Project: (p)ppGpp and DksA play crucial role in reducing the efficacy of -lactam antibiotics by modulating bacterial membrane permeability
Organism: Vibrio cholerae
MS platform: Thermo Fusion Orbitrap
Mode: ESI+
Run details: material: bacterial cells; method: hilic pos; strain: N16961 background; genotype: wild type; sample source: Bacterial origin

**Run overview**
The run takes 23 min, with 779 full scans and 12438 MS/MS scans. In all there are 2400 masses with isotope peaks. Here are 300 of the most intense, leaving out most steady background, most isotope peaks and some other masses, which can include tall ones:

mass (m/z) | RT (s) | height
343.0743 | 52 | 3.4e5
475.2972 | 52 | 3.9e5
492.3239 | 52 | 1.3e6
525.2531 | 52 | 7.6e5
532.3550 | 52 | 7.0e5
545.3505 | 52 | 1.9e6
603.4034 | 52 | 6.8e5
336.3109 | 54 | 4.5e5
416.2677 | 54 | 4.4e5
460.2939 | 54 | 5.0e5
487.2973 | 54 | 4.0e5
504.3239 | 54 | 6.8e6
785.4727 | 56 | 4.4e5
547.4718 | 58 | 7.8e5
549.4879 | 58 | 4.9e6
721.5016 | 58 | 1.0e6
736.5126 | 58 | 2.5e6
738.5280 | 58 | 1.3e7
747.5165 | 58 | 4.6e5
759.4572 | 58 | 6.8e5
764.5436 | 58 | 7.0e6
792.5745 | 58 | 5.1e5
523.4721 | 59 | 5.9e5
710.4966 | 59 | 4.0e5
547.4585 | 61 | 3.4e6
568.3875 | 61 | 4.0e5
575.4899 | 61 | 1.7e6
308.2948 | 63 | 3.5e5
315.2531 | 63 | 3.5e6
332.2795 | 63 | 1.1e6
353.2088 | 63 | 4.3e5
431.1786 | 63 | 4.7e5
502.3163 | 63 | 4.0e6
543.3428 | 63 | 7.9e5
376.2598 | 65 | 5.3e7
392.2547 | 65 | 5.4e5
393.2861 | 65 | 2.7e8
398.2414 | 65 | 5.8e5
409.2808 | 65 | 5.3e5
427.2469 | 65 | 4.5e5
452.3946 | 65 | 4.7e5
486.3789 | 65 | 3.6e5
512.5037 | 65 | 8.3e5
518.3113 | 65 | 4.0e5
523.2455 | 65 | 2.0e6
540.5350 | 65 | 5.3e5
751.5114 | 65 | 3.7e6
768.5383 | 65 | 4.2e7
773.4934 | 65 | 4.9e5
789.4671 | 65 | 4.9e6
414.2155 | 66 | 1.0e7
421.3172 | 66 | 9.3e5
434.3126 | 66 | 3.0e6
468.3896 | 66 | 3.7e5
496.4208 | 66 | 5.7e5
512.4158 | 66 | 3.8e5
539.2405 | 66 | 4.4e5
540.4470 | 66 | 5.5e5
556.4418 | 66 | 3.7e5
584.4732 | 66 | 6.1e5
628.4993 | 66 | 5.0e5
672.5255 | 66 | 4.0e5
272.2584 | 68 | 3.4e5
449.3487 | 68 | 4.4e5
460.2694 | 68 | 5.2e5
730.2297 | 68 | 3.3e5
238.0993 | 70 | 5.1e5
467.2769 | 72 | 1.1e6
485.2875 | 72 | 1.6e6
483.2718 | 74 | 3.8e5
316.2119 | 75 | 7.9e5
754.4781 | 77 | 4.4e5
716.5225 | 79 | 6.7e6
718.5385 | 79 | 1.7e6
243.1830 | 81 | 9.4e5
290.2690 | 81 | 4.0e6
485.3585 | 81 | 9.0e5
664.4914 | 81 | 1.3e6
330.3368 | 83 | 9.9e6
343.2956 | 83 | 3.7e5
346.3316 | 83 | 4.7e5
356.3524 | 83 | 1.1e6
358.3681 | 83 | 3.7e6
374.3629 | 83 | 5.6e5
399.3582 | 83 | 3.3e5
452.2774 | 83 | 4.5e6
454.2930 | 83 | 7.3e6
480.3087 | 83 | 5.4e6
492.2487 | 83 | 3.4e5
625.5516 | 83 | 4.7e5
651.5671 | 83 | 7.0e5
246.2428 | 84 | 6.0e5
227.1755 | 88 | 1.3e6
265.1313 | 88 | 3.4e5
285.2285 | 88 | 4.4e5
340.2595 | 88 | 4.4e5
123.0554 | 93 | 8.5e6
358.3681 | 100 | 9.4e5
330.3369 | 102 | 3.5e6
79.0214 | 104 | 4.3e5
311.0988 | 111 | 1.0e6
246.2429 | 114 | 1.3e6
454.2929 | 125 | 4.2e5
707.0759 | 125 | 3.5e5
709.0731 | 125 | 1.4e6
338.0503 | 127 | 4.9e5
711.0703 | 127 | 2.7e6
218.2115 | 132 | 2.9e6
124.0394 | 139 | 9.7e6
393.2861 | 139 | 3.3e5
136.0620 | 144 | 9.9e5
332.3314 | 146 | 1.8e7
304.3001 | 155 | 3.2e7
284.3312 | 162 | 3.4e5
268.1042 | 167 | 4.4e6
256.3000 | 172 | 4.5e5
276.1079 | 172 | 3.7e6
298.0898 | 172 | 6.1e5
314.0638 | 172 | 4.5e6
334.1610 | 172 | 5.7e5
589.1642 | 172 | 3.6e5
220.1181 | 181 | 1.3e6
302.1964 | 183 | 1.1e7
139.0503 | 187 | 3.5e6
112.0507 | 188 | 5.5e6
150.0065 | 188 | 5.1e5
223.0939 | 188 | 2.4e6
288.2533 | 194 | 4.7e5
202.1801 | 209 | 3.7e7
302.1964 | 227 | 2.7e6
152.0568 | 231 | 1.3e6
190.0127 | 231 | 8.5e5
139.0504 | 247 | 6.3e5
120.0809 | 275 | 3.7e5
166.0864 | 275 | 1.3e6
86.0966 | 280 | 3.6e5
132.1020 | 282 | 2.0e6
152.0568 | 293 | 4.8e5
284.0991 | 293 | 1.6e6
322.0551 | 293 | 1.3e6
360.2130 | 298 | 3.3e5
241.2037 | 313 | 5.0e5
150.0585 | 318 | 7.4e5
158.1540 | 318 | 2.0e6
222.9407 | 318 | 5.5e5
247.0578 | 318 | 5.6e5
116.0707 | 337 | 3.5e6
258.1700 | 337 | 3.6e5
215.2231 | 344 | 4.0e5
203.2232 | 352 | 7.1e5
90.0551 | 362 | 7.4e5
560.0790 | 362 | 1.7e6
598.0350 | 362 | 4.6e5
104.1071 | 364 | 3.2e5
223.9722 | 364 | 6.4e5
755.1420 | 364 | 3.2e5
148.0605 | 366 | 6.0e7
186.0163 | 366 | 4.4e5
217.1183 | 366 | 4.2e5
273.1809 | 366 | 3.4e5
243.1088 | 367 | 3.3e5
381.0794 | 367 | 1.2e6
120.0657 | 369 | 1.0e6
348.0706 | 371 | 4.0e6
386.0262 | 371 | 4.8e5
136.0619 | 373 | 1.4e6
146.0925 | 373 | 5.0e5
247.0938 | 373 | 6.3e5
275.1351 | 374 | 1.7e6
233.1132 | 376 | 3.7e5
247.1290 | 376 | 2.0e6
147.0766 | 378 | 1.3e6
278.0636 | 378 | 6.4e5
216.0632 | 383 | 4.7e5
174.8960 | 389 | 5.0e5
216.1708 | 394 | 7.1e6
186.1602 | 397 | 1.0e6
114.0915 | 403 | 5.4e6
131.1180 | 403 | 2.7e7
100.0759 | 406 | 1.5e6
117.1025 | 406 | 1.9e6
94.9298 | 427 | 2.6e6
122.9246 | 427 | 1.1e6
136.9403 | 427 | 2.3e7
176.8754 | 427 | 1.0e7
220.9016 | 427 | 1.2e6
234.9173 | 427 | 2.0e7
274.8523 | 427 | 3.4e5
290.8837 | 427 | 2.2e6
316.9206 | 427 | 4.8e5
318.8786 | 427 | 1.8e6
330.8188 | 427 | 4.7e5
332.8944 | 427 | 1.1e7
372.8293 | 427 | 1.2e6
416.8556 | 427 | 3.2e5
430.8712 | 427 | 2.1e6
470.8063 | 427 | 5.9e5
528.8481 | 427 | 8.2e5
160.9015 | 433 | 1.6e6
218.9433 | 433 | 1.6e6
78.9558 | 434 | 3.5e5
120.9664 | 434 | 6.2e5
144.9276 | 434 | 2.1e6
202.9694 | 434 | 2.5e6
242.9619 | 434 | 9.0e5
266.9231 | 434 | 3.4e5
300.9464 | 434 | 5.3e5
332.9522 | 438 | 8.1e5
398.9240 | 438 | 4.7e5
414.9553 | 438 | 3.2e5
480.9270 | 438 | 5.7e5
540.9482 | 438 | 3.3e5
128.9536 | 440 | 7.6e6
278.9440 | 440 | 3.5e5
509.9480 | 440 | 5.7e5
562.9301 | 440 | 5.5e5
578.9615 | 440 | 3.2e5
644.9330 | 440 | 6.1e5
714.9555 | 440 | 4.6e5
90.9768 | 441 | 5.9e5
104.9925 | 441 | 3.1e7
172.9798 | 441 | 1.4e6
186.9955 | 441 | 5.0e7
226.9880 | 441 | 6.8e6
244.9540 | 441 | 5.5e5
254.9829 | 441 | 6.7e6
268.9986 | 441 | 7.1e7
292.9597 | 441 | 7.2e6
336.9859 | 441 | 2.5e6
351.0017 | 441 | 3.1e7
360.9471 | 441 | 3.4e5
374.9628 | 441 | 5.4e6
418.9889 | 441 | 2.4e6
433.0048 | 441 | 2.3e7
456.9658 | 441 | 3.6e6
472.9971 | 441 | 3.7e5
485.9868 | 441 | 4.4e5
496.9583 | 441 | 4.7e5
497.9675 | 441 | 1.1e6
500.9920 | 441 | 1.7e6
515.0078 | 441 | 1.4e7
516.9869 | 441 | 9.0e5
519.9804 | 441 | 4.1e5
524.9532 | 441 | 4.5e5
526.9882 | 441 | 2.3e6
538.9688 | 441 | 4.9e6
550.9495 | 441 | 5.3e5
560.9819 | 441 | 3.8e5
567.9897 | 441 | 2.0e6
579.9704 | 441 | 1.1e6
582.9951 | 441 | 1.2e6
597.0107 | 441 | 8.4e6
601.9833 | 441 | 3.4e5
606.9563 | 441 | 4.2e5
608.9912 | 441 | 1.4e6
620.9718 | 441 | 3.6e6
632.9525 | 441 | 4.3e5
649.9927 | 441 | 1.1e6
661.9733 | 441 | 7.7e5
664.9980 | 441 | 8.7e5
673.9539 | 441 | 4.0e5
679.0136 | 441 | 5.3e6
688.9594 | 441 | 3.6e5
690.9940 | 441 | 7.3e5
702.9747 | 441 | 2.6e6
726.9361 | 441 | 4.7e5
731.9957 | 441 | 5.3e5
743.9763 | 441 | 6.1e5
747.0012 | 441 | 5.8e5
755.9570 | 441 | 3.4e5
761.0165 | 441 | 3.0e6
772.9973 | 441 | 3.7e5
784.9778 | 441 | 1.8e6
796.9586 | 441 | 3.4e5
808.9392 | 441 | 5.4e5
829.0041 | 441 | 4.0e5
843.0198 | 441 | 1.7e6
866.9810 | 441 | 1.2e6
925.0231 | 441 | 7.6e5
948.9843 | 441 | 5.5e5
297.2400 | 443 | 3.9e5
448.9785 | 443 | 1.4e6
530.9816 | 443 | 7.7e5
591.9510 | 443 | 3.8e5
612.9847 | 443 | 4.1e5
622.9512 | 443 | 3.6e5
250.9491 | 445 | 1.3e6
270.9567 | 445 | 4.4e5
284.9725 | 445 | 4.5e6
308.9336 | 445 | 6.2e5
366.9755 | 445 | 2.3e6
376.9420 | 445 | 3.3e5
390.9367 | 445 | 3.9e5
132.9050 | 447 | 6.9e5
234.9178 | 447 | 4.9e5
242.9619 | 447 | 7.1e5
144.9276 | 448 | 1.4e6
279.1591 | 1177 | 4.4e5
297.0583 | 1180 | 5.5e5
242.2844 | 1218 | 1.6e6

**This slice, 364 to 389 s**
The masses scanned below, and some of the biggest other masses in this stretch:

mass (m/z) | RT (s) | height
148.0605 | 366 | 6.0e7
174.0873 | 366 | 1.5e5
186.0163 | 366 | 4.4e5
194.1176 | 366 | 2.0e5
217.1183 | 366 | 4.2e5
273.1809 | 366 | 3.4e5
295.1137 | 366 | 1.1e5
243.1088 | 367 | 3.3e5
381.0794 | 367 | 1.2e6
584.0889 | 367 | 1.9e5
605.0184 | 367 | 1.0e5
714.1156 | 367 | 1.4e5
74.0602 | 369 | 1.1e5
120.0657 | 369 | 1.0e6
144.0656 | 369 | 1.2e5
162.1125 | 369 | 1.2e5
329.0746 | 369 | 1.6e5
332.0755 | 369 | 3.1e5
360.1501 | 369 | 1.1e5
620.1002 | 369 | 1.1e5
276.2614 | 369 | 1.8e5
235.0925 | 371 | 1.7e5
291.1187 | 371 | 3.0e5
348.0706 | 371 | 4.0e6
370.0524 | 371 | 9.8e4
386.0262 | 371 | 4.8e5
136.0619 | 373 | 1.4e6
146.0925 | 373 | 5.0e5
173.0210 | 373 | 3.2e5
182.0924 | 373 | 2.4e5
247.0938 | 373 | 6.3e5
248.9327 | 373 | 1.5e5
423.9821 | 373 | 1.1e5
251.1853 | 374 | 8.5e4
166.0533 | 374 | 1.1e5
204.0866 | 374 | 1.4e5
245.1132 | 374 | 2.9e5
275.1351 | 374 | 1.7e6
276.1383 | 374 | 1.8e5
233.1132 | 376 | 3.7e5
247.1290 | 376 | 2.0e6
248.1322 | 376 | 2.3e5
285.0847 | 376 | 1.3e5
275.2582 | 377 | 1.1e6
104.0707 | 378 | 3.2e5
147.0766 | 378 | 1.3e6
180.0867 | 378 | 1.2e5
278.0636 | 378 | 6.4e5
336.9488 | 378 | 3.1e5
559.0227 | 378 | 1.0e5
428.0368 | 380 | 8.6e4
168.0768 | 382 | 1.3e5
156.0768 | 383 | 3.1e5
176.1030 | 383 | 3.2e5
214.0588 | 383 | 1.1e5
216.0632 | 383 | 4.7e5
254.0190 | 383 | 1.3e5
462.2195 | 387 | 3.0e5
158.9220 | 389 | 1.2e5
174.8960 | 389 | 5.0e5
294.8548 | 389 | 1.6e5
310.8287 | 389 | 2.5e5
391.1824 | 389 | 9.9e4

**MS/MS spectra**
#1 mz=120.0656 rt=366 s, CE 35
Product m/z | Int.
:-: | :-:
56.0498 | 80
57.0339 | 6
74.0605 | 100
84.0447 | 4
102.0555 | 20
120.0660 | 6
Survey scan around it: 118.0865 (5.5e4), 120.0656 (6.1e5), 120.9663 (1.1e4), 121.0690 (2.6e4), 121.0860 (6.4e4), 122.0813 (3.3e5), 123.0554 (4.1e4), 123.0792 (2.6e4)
Fragment formulas: 102.0555 C4H8NO2+, 74.0605 C3H8NO+, 57.0339 C3H5O+, 56.0498 C3H6N+. Ion C4H10NO3+, likely [M+H]+ of C4H9NO3; structure open. Class: Carboxylic acids and derivatives.
Structure candidates for C4H9NO3 [M+H]+, most likely first: threonine, CC(O)C(N)C(=O)O: 16%; not listed: 84%

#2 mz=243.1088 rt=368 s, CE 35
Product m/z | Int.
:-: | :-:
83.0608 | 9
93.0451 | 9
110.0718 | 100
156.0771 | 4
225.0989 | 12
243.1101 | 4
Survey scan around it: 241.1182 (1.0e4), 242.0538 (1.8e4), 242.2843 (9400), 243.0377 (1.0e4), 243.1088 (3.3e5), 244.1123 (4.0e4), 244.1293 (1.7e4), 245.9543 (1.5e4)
Fragments: 225.0989 C9H13N4O3+, 110.0718 C5H8N3+, 83.0608 C4H7N2+. The ion is C9H15N4O4+.

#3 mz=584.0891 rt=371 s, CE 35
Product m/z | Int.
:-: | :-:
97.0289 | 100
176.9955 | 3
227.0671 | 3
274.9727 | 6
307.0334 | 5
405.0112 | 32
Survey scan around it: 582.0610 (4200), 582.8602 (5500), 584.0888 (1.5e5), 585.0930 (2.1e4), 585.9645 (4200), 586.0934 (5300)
Assigned product ions: 405.0112 C9H15N2O12P2+, 307.0334 C9H12N2O8P+, 274.9727 C5H9O9P2+, 227.0671 C9H11N2O5+, 176.9955 C5H6O5P+, 97.0289 C5H5O2+. Level 2: Uridine diphosphate glucose | C15H24N2O17P2 | [M+NH4]+ | O=c1nc(O)ccn1C1OC(COP(=O)(O)OP(=O)(O)OC2OC(CO)C(O)C(O)C2O)C(O)C1O Isomers are not excluded.

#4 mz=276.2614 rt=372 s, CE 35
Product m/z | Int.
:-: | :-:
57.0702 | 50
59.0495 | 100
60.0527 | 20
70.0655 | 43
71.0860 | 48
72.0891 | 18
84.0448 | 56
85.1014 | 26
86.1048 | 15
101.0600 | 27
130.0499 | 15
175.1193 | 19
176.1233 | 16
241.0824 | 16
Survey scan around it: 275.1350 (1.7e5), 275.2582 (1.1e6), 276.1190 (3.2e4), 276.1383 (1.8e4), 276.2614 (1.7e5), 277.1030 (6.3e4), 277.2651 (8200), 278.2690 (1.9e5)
Small ions: 71.0860 C5H11+, 70.0655 C4H8N+, 59.0495 C3H7O+, 57.0702 C4H9+.

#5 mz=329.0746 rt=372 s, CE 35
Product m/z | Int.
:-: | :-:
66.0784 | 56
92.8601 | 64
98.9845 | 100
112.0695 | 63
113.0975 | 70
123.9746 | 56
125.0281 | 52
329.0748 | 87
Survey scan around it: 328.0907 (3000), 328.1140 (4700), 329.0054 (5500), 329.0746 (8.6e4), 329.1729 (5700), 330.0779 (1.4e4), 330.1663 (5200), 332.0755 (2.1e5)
The ion is C11H18KN2O7+. Another ion of the same compound would help confirm this. Much of the strong signal is not assigned to this ion.

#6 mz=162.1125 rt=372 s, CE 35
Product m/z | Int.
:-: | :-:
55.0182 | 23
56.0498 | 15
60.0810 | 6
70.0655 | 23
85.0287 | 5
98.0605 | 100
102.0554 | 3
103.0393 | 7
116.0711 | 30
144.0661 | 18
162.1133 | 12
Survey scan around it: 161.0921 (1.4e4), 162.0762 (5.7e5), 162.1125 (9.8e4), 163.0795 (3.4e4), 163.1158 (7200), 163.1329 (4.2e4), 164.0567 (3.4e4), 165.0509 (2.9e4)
Fragment formulas: 116.0711 C5H10NO2+, 103.0393 C4H7O3+, 98.0605 C5H8NO+, 70.0655 C4H8N+, 56.0498 C3H6N+, 55.0182 C3H3O+. The ion is C7H16NO3+.

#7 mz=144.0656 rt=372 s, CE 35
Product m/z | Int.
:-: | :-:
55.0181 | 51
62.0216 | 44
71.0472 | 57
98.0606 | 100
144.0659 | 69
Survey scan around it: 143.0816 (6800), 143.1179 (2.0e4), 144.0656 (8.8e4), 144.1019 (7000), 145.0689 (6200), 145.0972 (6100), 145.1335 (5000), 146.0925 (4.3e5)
Peaks explained: 98.0606 C5H8NO+, 55.0181 C3H3O+. The ion is C6H10NO3+. Possibly formed in the source.

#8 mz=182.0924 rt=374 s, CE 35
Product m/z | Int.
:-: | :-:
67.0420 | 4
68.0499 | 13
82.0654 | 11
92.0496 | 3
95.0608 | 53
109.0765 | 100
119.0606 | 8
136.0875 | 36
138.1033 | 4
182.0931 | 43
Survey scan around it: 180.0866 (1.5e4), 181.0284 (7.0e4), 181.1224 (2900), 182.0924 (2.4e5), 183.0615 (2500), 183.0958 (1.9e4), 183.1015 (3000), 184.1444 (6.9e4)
Assigned product ions: 136.0875 C7H10N3+, 119.0606 C7H7N2+, 109.0765 C6H9N2+, 95.0608 C5H7N2+, 82.0654 C5H8N+, 68.0499 C4H6N+. Ion C8H12N3O2+, likely [M+H]+ of C8H11N3O2; structure open. Class: Carboxylic acids and derivatives.
Structure candidates for C8H11N3O2 [M+H]+, most likely first: CC1NC(C(=O)O)Cc2[nH]cnc21: 36%; CC1(C(=O)O)Cc2nc[nH]c2CN1: 10%; CC1(C(=O)O)NCCc2[nH]cnc21: 4%; Cn1cnc2c1CC(C(=O)O)NC2: 3%; not listed: 47%

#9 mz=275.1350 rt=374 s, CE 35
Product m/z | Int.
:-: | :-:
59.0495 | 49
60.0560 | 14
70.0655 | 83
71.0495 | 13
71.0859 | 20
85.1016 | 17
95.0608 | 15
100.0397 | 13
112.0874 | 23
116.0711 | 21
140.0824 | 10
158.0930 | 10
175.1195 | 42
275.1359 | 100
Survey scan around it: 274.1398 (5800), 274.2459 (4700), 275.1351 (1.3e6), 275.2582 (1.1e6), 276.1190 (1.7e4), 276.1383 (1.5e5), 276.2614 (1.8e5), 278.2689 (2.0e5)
Peaks explained: 70.0655 C4H8N+, 59.0495 C3H7O+. Ion C10H19N4O5+, likely [M+H]+ of C10H18N4O5; structure open.

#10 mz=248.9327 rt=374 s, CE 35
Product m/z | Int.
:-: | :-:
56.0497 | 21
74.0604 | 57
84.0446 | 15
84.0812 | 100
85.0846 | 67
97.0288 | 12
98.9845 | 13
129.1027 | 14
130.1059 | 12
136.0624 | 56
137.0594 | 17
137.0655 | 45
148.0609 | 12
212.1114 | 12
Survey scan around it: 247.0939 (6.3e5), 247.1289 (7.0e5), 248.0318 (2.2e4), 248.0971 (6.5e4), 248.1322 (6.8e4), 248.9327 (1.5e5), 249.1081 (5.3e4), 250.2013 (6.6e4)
Unknown.

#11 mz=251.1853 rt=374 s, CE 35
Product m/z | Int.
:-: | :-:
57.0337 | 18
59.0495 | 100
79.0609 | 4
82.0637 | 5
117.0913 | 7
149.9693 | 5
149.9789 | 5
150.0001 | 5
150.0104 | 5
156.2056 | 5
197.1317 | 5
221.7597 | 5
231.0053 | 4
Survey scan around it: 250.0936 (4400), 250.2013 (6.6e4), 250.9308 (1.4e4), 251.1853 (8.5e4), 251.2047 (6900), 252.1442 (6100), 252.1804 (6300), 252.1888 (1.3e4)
[M+H]+ of C12H26O5; best candidate, uncertain: Tetrapropylene glycol, CC(O)COC(C)COC(C)COC(C)CO. A better scan would help confirm this.
Structure candidates for C12H26O5 [M+H]+, most likely first: Tetrapropylene glycol, CC(O)COC(C)COC(C)COC(C)CO: 57%; CC(O)COC(C)COCC(C)OCC(C)O: 8%; CCC(O)OC(C)COCC(C)OC(O)CC: 4%; 1-[2-[2-(2-hydroxypropoxy)propoxy]propoxy]propan-2-ol, CC(O)COCC(C)OCC(C)OCC(C)O: 3%; not listed: 28%

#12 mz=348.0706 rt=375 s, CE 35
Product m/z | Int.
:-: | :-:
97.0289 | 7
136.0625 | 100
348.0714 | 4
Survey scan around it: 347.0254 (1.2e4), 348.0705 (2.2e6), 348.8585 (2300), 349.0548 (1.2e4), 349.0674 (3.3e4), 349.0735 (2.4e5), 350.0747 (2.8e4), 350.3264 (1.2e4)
Assigned product ions: 136.0625 C5H6N5+, 97.0289 C5H5O2+. [M+H]+ of C10H14N5O7P; a weak lead is adenosine 5'-monophosphate, Nc1ncnc2c1ncn2C1OC(COP(=O)(O)O)C(O)C1O or something close to it.
Structure candidates, most likely first: adenosine 5'-monophosphate, Nc1ncnc2c1ncn2C1OC(COP(=O)(O)O)C(O)C1O as [M+H]+: 43%; 2'-Adenylic acid, Nc1ncnc2c1ncn2C1OC(CO)C(O)C1OP(=O)(O)O as [M+H]+: 11%; 3'-AMP, Nc1ncnc2c1ncn2C1OC(CO)C(OP(=O)(O)O)C1O as [M+H]+: 5%; Alpha-adenosine monophosphate, Nc1ncnc2ncn(C3OC(COP(=O)(O)O)C(O)C3O)c12 as [M+H]+: 3%; Nc1ncnc2c1ncn2C1OC(CO)C(O[P+](O)(O)O)C1O as [M]+: 3%; not listed: 35%

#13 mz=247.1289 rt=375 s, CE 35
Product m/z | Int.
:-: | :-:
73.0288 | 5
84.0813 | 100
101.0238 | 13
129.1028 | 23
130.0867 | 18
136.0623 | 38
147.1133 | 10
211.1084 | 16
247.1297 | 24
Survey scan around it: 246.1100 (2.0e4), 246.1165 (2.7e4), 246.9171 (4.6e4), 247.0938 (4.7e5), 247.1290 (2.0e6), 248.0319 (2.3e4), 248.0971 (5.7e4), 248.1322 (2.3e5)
Peaks explained: 211.1084 C10H15N2O3+, 130.0867 C6H12NO2+, 129.1028 C6H13N2O+, 84.0813 C5H10N+. [M+H]+ of C10H18N2O5; best candidate, uncertain: 6-amino-2-(3-carboxypropanoylamino)hexanoic acid, NCCCCC(NC(=O)CCC(=O)O)C(=O)O. Class: Carboxylic acids and derivatives.
Structure candidates for C10H18N2O5 [M+H]+, most likely first: 6-amino-2-(3-carboxypropanoylamino)hexanoic acid, NCCCCC(NC(=O)CCC(=O)O)C(=O)O: 70%; not listed: 30%

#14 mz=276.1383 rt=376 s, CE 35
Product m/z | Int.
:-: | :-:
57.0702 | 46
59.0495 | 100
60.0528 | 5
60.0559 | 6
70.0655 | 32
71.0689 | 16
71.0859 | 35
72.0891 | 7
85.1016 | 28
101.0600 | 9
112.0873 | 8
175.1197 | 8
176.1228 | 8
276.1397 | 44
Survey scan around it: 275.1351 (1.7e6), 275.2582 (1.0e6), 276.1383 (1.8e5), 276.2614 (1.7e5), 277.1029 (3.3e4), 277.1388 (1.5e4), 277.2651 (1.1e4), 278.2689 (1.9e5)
Ion C10H19N4O5+, likely [M+H]+ of C10H18N4O5; structure open. Class: Carboxylic acids and derivatives. The selected precursor is its M+1 isotope peak. The spectrum may be mixed.

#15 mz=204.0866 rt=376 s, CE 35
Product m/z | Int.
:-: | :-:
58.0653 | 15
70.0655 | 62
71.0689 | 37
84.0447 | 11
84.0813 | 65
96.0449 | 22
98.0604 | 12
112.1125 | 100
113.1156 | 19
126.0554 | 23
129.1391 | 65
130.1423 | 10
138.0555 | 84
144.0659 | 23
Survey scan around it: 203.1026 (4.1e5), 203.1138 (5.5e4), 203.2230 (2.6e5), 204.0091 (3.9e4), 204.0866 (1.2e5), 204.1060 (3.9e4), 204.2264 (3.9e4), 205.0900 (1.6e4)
Fragment formulas: 138.0555 C7H8NO2+, 84.0813 C5H10N+, 70.0655 C4H8N+. Best ion formula, uncertain: C8H14NO5+. The spectrum may be mixed.
Structure candidates, most likely first: CC(=O)NC1C2OCC(O2)C(O)C1O as [M+H]+: 11%; N-acetylglucosamine, CC(=O)NC1C(O)OC(CO)C(O)C1O as [M+H-H2O]+: 9%; N-Acetyl-glucopyranosylamine, CC(=O)NC1OC(CO)C(O)C(O)C1O as [M+H-H2O]+: 4%; not listed: 76%

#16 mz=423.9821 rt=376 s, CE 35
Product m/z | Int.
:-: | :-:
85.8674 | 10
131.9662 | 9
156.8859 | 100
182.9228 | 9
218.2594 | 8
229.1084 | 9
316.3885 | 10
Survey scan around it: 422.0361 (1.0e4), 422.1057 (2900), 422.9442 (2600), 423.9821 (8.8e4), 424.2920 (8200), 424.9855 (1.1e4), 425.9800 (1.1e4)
Reads as inorganic or metal-containing ion.

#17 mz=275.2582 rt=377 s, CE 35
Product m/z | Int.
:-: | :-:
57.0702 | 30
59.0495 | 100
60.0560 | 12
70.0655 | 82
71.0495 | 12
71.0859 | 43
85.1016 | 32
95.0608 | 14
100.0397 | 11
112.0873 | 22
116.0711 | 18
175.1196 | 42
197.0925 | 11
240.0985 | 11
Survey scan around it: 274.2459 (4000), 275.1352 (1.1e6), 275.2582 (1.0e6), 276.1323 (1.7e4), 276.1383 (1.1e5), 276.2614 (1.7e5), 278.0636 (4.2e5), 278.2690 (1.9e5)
Small ions: 85.1016 C6H13+, 71.0859 C5H11+, 70.0655 C4H8N+, 59.0495 C3H7O+, 57.0702 C4H9+. The spectrum may be mixed.

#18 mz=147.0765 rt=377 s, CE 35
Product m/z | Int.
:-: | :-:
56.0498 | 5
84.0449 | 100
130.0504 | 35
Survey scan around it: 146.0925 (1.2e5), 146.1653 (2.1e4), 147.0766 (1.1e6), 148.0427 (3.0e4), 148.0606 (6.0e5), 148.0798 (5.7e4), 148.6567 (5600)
[M+H]+ of Glutamine (C5H10N2O3); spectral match. N=C(O)CCC(N)C(=O)O. Compound class: Carboxylic acids and derivatives.

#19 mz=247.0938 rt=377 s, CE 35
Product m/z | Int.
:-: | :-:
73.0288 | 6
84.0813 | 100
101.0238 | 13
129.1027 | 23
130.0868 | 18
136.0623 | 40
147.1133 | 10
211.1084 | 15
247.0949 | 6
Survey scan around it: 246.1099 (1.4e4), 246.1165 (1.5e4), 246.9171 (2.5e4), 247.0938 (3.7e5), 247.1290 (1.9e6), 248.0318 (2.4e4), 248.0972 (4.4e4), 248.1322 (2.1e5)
The ion is C10H11N6O2+. A better scan would help confirm this. The spectrum may be mixed.

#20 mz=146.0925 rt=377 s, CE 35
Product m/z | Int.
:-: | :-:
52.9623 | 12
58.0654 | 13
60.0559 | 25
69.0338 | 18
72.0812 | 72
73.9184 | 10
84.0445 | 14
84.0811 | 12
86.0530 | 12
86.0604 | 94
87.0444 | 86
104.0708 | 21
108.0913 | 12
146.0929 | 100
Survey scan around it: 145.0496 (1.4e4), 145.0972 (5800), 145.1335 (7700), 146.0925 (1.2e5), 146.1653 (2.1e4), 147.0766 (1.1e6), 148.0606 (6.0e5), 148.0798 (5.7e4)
Assigned product ions: 87.0444 C4H7O2+, 86.0604 C4H8NO+, 72.0812 C4H10N+. Ion C5H12N3O2+, likely [M+H]+ of C5H11N3O2; structure open. Class: Carboxylic acids and derivatives.
Structure candidates for C5H11N3O2 [M+H]+, most likely first: 4-guanidinobutanoic acid, NC(N)=NCCCC(=O)O: 43%; 4-(hydrazinylmethylideneamino)butanoic acid, NN=CNCCCC(=O)O: 9%; not listed: 48%

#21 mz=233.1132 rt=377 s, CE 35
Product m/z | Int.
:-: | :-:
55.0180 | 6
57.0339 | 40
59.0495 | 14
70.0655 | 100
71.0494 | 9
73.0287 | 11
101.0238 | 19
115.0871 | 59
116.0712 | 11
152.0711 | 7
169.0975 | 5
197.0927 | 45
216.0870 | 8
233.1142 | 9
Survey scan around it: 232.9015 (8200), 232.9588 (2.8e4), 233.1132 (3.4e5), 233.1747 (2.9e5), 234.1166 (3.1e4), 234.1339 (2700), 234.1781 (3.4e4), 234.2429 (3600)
Peaks explained: 197.0927 C9H13N2O3+, 115.0871 C5H11N2O+, 70.0655 C4H8N+, 57.0339 C3H5O+. [M+H]+ of C9H16N2O5, probably N2-Succinyl-ornithine, NCCCC(NC(=O)CCC(=O)O)C(=O)O. Class: Carboxylic acids and derivatives.
Structure candidates for C9H16N2O5 [M+H]+, most likely first: N2-Succinyl-ornithine, NCCCC(NC(=O)CCC(=O)O)C(=O)O: 74%; not listed: 26%

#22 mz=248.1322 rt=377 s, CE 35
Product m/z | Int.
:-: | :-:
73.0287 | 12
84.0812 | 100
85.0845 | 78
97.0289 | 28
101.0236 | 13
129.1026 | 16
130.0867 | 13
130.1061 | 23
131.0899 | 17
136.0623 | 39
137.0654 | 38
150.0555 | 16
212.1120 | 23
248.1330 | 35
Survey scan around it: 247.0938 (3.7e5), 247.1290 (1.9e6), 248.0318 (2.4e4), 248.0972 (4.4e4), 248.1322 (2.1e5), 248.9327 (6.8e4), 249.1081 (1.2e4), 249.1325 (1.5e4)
Best ion formula, uncertain: C10H19N2O5+. The selected precursor is its M+1 isotope peak.

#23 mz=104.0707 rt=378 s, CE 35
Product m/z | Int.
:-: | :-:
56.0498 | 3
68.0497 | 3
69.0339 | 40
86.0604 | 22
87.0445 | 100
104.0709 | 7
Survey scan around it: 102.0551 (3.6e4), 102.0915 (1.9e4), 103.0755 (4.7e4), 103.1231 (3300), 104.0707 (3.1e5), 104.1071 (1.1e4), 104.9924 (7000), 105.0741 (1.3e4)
Peaks explained: 87.0445 C4H7O2+, 69.0339 C4H5O+. The ion is C4H10NO2+.

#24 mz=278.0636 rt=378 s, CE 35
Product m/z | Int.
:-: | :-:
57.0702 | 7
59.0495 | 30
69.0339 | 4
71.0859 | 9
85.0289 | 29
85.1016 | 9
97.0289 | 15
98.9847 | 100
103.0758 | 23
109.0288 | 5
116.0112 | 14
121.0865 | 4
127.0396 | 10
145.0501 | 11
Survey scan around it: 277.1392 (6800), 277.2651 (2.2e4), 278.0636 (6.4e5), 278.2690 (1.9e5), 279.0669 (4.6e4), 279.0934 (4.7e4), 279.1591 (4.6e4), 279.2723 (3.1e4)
Assigned product ions: 145.0501 C6H9O4+, 103.0758 C5H11O2+, 98.9847 H4O4P+, 97.0289 C5H5O2+, 85.0289 C4H5O2+, 59.0495 C3H7O+. Ion C6H17NO9P+, likely [M+NH4]+ of C6H13O9P; structure open.
Structure candidates for C6H13O9P [M+NH4]+, most likely first: Glucose 6-phosphate, O=P(O)(O)OCC1OC(O)C(O)C(O)C1O: 45%; not listed: 55%

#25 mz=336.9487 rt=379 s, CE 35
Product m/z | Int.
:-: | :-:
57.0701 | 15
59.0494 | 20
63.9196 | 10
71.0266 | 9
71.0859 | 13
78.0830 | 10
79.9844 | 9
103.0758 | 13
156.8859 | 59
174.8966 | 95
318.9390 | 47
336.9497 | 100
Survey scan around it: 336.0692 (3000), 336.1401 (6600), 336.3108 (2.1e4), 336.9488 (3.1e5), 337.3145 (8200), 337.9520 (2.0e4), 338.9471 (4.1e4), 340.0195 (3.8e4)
Mass differences fit H2O to 318.9390, C6H10O5 to 174.8966, C6H12O6 to 156.8859. Small ions: 103.0758 C5H11O2+, 71.0859 C5H11+, 59.0494 C3H7O+, 57.0701 C4H9+.

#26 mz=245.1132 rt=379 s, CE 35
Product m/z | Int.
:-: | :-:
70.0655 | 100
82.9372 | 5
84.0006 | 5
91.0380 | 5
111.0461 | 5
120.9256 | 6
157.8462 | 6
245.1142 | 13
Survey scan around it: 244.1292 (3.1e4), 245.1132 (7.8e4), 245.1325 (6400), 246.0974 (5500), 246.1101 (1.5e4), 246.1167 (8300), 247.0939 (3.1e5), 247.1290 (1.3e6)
[M+H]+ of C10H16N2O5; a weak lead is Prolylglutamic acid, O=C(O)CCC(NC(=O)C1CCCN1)C(=O)O or something close to it. Class: Carboxylic acids and derivatives. A better scan would help confirm this.

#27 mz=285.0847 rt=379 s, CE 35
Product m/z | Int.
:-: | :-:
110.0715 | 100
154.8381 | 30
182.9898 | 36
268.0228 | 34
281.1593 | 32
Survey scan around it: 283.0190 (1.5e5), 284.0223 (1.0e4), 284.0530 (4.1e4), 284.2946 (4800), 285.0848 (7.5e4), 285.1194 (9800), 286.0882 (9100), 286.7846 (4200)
Appears at about the same time as scan 13, and together they fit one molecule, C10H18N2O5, as [M+H]+ there and [M+K]+ here. So this ion is probably C10H18KN2O5+.

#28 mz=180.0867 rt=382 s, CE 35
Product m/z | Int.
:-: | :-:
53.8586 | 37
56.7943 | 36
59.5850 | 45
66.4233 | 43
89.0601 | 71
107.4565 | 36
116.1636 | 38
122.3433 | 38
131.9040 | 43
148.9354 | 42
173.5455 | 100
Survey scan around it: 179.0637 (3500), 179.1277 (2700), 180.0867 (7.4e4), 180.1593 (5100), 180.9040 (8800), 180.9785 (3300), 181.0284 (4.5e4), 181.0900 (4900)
The ion is C6H14NO5+. Much of the strong signal is not assigned to this ion.

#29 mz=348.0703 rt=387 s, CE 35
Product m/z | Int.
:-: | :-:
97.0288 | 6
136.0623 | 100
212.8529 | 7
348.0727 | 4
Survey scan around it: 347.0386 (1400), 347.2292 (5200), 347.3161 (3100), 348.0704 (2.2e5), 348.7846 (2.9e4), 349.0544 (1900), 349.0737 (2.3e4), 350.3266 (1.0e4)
Peaks explained: 136.0623 C5H6N5+, 97.0288 C5H5O2+. [M+H]+ of C10H14N5O7P, probably adenosine 5'-monophosphate, Nc1ncnc2c1ncn2C1OC(COP(=O)(O)O)C(O)C1O. Class: Purine nucleotides.
Structure candidates for C10H14N5O7P [M+H]+, most likely first: adenosine 5'-monophosphate, Nc1ncnc2c1ncn2C1OC(COP(=O)(O)O)C(O)C1O: 82%; not listed: 18%

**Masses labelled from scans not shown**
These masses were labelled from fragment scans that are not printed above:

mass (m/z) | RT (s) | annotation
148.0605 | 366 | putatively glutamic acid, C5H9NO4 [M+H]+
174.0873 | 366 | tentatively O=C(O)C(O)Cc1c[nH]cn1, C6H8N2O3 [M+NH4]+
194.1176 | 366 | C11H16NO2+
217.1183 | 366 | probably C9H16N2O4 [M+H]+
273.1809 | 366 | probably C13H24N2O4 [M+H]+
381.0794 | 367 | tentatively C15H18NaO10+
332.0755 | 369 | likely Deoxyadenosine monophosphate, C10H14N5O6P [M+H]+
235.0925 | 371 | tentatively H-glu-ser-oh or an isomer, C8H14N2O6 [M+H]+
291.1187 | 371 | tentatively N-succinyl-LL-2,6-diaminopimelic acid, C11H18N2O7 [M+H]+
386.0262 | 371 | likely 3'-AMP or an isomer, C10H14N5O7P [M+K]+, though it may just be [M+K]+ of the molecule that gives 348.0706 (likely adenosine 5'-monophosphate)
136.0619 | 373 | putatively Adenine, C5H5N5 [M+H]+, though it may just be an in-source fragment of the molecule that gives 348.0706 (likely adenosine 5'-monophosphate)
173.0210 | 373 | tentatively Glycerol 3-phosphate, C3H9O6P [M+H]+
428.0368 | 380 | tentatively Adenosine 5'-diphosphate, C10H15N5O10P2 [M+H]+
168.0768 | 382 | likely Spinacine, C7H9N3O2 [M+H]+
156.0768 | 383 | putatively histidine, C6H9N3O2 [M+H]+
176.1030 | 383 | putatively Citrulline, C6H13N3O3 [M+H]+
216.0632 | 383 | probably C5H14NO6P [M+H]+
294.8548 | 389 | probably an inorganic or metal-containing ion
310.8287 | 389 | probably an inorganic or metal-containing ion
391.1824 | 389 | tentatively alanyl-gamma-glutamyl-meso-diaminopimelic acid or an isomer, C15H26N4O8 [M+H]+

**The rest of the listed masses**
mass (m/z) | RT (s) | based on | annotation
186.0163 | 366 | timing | probably [M+K]+ of the molecule that gives 148.0605 (putatively glutamic acid)
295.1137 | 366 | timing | probably [2M+H]+ of the molecule that gives 148.0605 (putatively glutamic acid)
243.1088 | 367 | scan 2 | C9H15N4O4+
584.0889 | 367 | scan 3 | putatively Uridine diphosphate glucose or an isomer, C15H24N2O17P2 [M+NH4]+
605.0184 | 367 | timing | probably [M+K]+ of the molecule that gives 584.0889 (putatively Uridine diphosphate glucose or an isomer)
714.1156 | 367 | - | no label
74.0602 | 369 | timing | probably an in-source fragment of the molecule that gives 120.0657 (C4H9NO3)
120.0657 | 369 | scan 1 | probably C4H9NO3 [M+H]+
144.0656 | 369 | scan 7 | C6H10NO3+
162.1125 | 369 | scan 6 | C7H16NO3+
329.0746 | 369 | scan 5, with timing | probably [M+K]+ of the molecule that gives 291.1187 (tentatively N-succinyl-LL-2,6-diaminopimelic acid)
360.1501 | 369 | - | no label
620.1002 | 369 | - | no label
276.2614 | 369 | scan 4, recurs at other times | no label (perhaps background, or a peak's tail)
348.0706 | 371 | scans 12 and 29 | likely adenosine 5'-monophosphate, C10H14N5O7P [M+H]+
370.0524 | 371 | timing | probably [M+Na]+ of the molecule that gives 348.0706 (likely adenosine 5'-monophosphate)
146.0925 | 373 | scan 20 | probably C5H11N3O2 [M+H]+
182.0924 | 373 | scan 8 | probably C8H11N3O2 [M+H]+
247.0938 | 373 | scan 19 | probably C10H11N6O2+ (the spectrum may be mixed)
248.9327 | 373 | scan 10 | no label
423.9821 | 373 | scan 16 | probably an inorganic or metal-containing ion
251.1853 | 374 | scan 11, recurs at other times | tentatively Tetrapropylene glycol, C12H26O5 [M+H]+, usually a lab contaminant (perhaps background, or a peak's tail)
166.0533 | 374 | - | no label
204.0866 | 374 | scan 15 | tentatively C8H14NO5+ (the spectrum may be mixed)
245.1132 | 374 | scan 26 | tentatively Prolylglutamic acid or an isomer, C10H16N2O5 [M+H]+
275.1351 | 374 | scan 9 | probably C10H18N4O5 [M+H]+
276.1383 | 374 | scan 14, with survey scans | probably an isotope peak of 275.1351
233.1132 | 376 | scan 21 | likely N2-Succinyl-ornithine, C9H16N2O5 [M+H]+
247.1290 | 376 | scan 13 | tentatively 6-amino-2-(3-carboxypropanoylamino)hexanoic acid, C10H18N2O5 [M+H]+
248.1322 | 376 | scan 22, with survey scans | probably an isotope peak of 247.1290
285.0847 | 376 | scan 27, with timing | probably [M+K]+ of the molecule that gives 247.1290 (C10H18N2O5)
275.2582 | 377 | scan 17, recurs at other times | no label (perhaps background, or a peak's tail)
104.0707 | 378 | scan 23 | C4H10NO2+
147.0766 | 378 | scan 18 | putatively Glutamine, C5H10N2O3 [M+H]+
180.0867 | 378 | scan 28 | probably C6H14NO5+ (the spectrum may be mixed)
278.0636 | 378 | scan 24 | probably C6H13O9P [M+NH4]+
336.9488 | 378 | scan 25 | no label
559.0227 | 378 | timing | probably [2M+K]+ of the molecule that gives 278.0636 (C6H13O9P)
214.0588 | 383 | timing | probably [M+K]+ of the molecule that gives 176.1030 (putatively Citrulline)
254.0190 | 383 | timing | probably [M+K]+ of the molecule that gives 216.0632 (C5H14NO6P)
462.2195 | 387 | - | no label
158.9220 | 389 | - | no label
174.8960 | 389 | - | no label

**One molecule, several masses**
- At 366 s, 3 masses probably come from one molecule, putatively glutamic acid (C5H9NO4): 148.0605 [M+H]+, 186.0163 [M+K]+ and 295.1137 [2M+H]+.
- At 367 s, 2 masses probably come from one molecule, putatively Uridine diphosphate glucose or an isomer (C15H24N2O17P2): 584.0889 [M+NH4]+ and 605.0184 [M+K]+.
- At 369 s, 2 masses probably come from one molecule, C4H9NO3: 120.0657 [M+H]+ and 74.0602 fragment.
- At 371 s, 2 masses probably come from one molecule, likely adenosine 5'-monophosphate (C10H14N5O7P): 348.0706 [M+H]+ and 370.0524 [M+Na]+.
- At 371 s, 2 masses probably come from one molecule, tentatively N-succinyl-LL-2,6-diaminopimelic acid (C11H18N2O7): 291.1187 [M+H]+ and 329.0746 [M+K]+.
- At 376 s, 2 masses probably come from one molecule, tentatively 6-amino-2-(3-carboxypropanoylamino)hexanoic acid (C10H18N2O5): 247.1290 [M+H]+ and 285.0847 [M+K]+.
- At 378 s, 2 masses probably come from one molecule, C6H13O9P: 278.0636 [M+NH4]+ and 559.0227 [2M+K]+.
- At 383 s, 2 masses probably come from one molecule, putatively Citrulline (C6H13N3O3): 176.1030 [M+H]+ and 214.0588 [M+K]+.
- At 383 s, 2 masses probably come from one molecule, C5H14NO6P: 216.0632 [M+H]+ and 254.0190 [M+K]+.